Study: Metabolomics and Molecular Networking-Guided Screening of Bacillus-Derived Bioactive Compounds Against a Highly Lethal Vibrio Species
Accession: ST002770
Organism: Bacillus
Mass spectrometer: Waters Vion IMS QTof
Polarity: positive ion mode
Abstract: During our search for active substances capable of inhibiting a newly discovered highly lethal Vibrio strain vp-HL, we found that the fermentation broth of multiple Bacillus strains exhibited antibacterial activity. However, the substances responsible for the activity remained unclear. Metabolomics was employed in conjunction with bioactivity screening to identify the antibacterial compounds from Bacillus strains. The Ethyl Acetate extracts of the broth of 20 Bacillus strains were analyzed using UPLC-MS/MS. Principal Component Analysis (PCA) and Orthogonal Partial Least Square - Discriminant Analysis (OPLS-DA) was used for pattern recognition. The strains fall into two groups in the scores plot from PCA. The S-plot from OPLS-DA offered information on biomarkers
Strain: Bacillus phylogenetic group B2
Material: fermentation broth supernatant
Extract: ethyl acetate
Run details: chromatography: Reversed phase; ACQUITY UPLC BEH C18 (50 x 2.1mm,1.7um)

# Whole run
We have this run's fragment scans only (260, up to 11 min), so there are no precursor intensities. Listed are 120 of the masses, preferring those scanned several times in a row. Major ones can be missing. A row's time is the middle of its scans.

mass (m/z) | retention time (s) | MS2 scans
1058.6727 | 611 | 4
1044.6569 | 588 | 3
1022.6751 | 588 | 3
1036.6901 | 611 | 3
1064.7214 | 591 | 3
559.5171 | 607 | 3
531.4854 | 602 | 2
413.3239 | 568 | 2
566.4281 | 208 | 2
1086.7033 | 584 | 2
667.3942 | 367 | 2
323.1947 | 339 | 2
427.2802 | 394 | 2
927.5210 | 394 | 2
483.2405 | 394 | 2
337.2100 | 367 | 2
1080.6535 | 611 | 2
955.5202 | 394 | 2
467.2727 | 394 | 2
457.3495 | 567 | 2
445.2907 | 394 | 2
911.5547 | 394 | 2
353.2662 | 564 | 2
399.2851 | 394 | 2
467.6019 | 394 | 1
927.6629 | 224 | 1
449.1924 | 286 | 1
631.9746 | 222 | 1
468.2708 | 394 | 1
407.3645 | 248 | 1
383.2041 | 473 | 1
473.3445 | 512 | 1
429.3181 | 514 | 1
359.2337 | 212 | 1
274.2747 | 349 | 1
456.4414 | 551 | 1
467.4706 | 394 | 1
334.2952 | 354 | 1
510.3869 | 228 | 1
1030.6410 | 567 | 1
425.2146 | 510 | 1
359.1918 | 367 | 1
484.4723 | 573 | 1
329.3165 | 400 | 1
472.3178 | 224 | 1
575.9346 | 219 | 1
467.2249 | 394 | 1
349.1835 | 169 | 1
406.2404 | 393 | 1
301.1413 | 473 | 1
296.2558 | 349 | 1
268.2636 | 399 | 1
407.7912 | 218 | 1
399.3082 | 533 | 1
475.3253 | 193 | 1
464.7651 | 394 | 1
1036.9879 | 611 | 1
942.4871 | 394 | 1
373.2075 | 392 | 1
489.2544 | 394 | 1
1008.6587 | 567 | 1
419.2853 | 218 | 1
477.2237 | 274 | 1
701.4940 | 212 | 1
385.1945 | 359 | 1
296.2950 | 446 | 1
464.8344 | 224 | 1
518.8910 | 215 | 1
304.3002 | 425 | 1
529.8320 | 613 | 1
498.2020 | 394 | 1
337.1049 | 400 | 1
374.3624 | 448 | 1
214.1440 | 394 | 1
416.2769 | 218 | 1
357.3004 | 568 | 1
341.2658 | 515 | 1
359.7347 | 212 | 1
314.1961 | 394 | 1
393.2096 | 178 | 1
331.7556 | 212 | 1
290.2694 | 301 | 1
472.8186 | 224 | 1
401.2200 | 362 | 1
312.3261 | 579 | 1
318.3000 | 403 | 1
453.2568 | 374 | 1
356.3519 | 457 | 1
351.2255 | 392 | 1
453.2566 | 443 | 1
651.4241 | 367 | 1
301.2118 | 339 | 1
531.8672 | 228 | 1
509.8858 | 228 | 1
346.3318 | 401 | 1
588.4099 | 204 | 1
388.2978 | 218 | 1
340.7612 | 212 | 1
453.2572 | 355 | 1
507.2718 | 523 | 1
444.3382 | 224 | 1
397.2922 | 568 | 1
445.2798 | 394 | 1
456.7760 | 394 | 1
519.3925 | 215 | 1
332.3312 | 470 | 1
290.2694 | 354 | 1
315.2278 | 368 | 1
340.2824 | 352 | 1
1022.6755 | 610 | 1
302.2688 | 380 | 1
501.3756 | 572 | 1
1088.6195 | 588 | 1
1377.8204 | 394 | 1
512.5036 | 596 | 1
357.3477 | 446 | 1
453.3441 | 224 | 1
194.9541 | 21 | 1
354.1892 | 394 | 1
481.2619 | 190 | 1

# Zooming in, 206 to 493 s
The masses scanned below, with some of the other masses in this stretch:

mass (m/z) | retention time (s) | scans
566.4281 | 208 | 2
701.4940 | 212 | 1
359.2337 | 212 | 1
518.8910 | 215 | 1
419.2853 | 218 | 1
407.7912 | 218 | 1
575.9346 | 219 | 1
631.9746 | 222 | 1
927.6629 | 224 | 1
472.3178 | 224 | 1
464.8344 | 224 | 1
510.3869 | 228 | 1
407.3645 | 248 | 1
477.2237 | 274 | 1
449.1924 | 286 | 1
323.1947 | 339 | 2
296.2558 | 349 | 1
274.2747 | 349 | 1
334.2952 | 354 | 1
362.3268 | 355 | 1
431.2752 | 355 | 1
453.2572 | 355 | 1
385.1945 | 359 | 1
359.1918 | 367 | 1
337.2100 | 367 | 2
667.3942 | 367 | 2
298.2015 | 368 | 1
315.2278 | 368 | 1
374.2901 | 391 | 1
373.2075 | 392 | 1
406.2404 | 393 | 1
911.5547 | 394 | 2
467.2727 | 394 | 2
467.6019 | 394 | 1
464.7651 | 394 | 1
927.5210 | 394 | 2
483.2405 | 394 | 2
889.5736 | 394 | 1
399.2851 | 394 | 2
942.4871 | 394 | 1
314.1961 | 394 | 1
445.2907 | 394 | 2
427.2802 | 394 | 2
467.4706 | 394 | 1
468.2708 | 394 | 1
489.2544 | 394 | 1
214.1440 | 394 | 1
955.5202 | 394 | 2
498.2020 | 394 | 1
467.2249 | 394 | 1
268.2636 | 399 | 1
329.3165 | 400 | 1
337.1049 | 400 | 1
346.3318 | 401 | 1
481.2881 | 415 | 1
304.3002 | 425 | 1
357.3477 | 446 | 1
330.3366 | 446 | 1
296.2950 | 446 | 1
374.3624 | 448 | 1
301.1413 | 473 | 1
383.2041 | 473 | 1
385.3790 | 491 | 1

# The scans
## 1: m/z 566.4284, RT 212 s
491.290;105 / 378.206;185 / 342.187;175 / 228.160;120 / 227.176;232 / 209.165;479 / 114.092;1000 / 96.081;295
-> Tentatively O=C1CCCCCNC(=O)CCCCCNC(=O)CCCCCNC(=O)CCCCCNC(=O)CCCCCN1 (C30H55N5O5, [M+H]+). A better scan would help confirm this. Estimated probability 0.52.
Annotated peaks: 96.081: C6H10N+; 114.092: C6H12NO+; 209.165: C12H21N2O+; 227.176: C12H23N2O2+; 228.160: C12H22NO3+
Ranked candidates for C30H55N5O5 [M+H]+: O=C1CCCCCNC(=O)CCCCCNC(=O)CCCCCNC(=O)CCCCCNC(=O)CCCCCN1 52%; not listed 48%

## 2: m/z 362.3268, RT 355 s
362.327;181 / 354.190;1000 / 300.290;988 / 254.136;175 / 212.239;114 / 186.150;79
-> The ion is C20H44NO4+. A better scan would help confirm this.

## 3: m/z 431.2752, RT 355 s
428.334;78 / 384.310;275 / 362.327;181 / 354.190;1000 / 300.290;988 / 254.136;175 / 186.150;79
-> Tentative formulas, best first: C21H39N2O7+ 0.19.

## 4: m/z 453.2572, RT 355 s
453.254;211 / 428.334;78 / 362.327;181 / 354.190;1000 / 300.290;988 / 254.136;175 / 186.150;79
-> Ion formula probably C21H38N2NaO7+. Estimated probability 0.65.
Annotated peaks: 186.150: C10H20NO2+; 254.136: C11H21NNaO4+; 300.290: C18H38NO2+; 453.254: C21H38N2NaO7+ precursor

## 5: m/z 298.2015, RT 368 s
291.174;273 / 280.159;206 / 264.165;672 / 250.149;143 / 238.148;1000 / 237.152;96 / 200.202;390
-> Ion formula probably C16H28NO4+. A better scan would help confirm this. Some main peaks are unassigned, so the spectrum may be mixed.

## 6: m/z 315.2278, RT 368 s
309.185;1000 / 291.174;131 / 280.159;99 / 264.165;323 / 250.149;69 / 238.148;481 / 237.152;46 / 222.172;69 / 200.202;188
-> Ion formula probably C16H31N2O4+. Another ion of the same compound would help confirm this. Some main peaks are unassigned, so the spectrum may be mixed.

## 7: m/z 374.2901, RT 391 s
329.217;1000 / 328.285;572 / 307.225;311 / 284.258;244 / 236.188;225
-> Ion formula probably C20H40NO5+.

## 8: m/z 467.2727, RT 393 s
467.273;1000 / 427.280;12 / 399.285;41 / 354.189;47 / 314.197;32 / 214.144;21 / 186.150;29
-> C22H40N2NaO7+; most likely C22H40N2O7 as [M+Na]+. No structure assigned. A better scan would help confirm this. Estimated probability 0.91.
Annotated peaks: 186.150: C10H20NO2+; 214.144: C11H20NO3+; 314.197: C16H28NO5+; 354.189: C16H29NNaO6+; 467.273: C22H40N2NaO7+ precursor

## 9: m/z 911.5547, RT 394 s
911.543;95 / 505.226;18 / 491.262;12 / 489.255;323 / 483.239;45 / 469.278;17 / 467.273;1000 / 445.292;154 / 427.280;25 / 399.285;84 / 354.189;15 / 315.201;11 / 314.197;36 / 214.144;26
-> Comes out with scan 8, and the two masses fit one molecule, C22H40N2O7, as [M+Na]+ there and [2M+Na]+ here. That would make the ion C44H80N4NaO14+.

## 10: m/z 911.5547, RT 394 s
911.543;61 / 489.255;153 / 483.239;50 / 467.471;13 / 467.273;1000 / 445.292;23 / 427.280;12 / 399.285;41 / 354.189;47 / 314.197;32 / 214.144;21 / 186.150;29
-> Comes out with scan 8, and together they fit one molecule, C22H40N2O7, as [M+Na]+ there and [2M+Na]+ here. That would make the ion C44H80N4NaO14+.

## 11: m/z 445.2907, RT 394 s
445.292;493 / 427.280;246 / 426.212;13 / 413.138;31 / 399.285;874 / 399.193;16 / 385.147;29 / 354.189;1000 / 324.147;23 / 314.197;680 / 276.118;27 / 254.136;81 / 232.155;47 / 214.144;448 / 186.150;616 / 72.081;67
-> Appears at about the same time as scan 8, and together they fit one molecule, C22H40N2O7, as [M+Na]+ there and [M+H]+ here. So this ion is probably C22H41N2O7+.
Annotated peaks: 72.081: C4H10N+; 186.150: C10H20NO2+; 214.144: C11H20NO3+; 232.155: C11H22NO4+; 314.197: C16H28NO5+; 399.285: C21H39N2O5+; 427.280: C22H39N2O6+; 445.292: C22H41N2O7+ precursor

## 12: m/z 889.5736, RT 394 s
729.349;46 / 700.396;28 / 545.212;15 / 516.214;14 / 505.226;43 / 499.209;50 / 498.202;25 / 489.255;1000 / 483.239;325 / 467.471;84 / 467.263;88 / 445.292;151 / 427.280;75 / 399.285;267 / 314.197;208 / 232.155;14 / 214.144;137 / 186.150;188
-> Ion formula probably C44H81N4O14+. Another ion of the same compound would help confirm this. Estimated probability 0.59.
Annotated peaks: 186.150: C10H20NO2+; 214.144: C11H20NO3+; 314.197: C16H28NO5+; 399.285: C21H39N2O5+; 427.280: C22H39N2O6+; 445.292: C22H41N2O7+; 467.471: C28H59N4O+

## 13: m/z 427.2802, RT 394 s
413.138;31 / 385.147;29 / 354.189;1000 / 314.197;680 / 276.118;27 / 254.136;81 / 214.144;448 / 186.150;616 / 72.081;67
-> Ion formula probably C22H39N2O6+. Estimated probability 0.77. Likely class: Peptidomimetics.
Annotated peaks: 72.081: C4H10N+; 186.150: C10H20NO2+; 214.144: C11H20NO3+; 314.197: C16H28NO5+

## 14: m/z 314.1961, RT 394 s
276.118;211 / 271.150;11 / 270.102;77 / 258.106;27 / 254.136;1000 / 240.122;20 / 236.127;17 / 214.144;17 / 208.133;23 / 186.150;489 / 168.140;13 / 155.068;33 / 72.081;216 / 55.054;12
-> Ion formula probably C16H28NO5+. A better scan would help confirm this.

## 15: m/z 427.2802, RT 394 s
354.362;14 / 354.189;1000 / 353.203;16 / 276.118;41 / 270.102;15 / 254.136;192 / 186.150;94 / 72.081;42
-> Ion formula probably C22H39N2O6+. A better scan would help confirm this.

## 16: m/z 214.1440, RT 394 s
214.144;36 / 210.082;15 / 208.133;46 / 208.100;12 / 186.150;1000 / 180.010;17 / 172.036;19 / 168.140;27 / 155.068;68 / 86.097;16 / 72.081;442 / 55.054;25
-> The ion is C11H20NO3+. A better scan would help confirm this. Estimated probability 0.93.
Annotated peaks: 72.081: C4H10N+; 186.150: C10H20NO2+; 214.144: C11H20NO3+ precursor

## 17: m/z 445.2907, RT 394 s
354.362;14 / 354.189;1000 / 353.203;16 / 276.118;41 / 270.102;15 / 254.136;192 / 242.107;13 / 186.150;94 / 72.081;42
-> Comes out with scan 8, and together they fit one molecule, C22H40N2O7, as [M+Na]+ there and [M+H]+ here. That would make the ion C22H41N2O7+.

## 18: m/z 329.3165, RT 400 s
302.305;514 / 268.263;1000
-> The ion is C19H41N2O2+. Estimated probability 0.99.
Annotated peaks: 268.263: C17H34NO+; 302.305: C18H40NO2+

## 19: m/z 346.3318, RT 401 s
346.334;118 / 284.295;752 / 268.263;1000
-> The ion is C20H44NO3+. Estimated probability 0.99.
Annotated peaks: 268.263: C17H34NO+; 284.295: C18H38NO+; 346.334: C20H44NO3+ precursor

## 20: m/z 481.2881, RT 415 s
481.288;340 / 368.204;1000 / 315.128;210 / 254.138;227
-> Ion formula probably C23H42N2NaO7+. Estimated probability 0.63.
Annotated peaks: 254.138: C13H20NO4+; 368.204: C17H31NNaO6+; 481.288: C23H42N2NaO7+ precursor

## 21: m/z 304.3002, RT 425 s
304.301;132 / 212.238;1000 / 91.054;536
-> Benzododecinium, CCCCCCCCCCCC[N+](C)(C)Cc1ccccc1 or a close isomer (C21H38N, [M]+). Estimated probability 0.97. Likely class: Benzene and substituted derivatives.
Annotated peaks: 91.054: C7H7+; 212.238: C14H30N+; 304.301: C21H38N+ precursor

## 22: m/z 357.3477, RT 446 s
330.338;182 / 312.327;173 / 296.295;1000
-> The ion is C21H45N2O2+. Estimated probability 0.99.
Annotated peaks: 296.295: C19H38NO+; 312.327: C20H42NO+; 330.338: C20H44NO2+

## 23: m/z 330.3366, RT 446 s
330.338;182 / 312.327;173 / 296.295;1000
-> The ion is C20H44NO2+. Estimated probability 0.98.
Annotated peaks: 296.295: C19H38NO+; 312.327: C20H42NO+; 330.338: C20H44NO2+ precursor

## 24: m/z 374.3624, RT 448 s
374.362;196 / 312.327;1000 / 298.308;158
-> Ion formula probably C22H48NO3+. Estimated probability 0.86.
Annotated peaks: 312.327: C20H42NO+; 374.362: C22H48NO3+ precursor

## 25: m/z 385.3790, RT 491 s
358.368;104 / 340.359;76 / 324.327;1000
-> The ion is C23H49N2O2+. Estimated probability 0.98.
Annotated peaks: 324.327: C21H42NO+; 340.359: C22H46NO+; 358.368: C22H48NO2+

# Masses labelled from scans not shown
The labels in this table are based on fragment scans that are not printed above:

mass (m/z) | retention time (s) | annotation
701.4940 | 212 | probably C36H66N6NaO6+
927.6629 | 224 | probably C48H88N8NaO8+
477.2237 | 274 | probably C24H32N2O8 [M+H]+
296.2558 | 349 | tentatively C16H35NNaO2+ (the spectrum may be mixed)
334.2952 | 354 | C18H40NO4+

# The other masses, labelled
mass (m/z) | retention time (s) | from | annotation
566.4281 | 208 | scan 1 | tentatively O=C1CCCCCNC(=O)CCCCCNC(=O)CCCCCNC(=O)CCCCCNC(=O)CCCCCN1, C30H55N5O5 [M+H]+, usually a lab contaminant
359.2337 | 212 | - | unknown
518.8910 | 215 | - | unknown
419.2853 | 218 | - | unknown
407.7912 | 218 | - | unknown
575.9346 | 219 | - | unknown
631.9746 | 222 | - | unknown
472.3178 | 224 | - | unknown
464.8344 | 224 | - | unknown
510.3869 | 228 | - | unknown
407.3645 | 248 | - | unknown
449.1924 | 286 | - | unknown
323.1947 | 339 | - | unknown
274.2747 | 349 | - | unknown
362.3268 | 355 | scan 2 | probably C20H44NO4+
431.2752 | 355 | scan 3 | unknown
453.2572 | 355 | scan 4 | tentatively C21H38N2NaO7+
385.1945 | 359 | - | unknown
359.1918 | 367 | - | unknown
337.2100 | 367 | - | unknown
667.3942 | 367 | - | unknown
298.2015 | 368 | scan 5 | tentatively C16H28NO4+ (the spectrum may be mixed)
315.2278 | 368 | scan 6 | tentatively C16H31N2O4+ (the spectrum may be mixed)
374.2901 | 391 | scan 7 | tentatively C20H40NO5+
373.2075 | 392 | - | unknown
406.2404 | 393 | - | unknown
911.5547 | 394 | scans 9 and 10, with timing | probably [2M+Na]+ of the molecule that gives 467.2727 (C22H40N2O7)
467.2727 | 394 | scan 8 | probably C22H40N2O7 [M+Na]+
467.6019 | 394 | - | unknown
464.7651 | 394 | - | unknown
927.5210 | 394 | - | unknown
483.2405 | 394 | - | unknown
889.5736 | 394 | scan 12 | tentatively C44H81N4O14+
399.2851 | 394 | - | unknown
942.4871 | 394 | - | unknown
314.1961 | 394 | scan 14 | tentatively C16H28NO5+
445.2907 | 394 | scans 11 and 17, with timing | probably [M+H]+ of the molecule that gives 467.2727 (C22H40N2O7)
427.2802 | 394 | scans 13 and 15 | tentatively C22H39N2O6+
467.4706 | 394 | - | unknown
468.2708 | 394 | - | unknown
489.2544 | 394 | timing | probably [M+2Na-H]+ of the molecule that gives 467.2727 (C22H40N2O7)
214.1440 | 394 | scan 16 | probably C11H20NO3+
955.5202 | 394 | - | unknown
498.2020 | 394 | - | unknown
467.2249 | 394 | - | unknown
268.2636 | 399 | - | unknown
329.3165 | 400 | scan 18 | C19H41N2O2+
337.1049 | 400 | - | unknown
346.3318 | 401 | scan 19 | C20H44NO3+
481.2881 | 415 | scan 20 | tentatively C23H42N2NaO7+
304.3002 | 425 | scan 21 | Benzododecinium or an isomer, C21H38N [M]+, usually a lab contaminant
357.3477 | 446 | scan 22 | C21H45N2O2+
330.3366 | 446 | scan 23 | C20H44NO2+
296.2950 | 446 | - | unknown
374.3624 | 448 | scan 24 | tentatively C22H48NO3+
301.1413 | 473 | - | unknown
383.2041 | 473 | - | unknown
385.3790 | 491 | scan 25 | C23H49N2O2+

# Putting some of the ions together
- At 394 s, 4 masses probably come from one molecule, C22H40N2O7: 467.2727 [M+Na]+, 445.2907 [M+H]+, 489.2544 [M+2Na-H]+ and 911.5547 [2M+Na]+.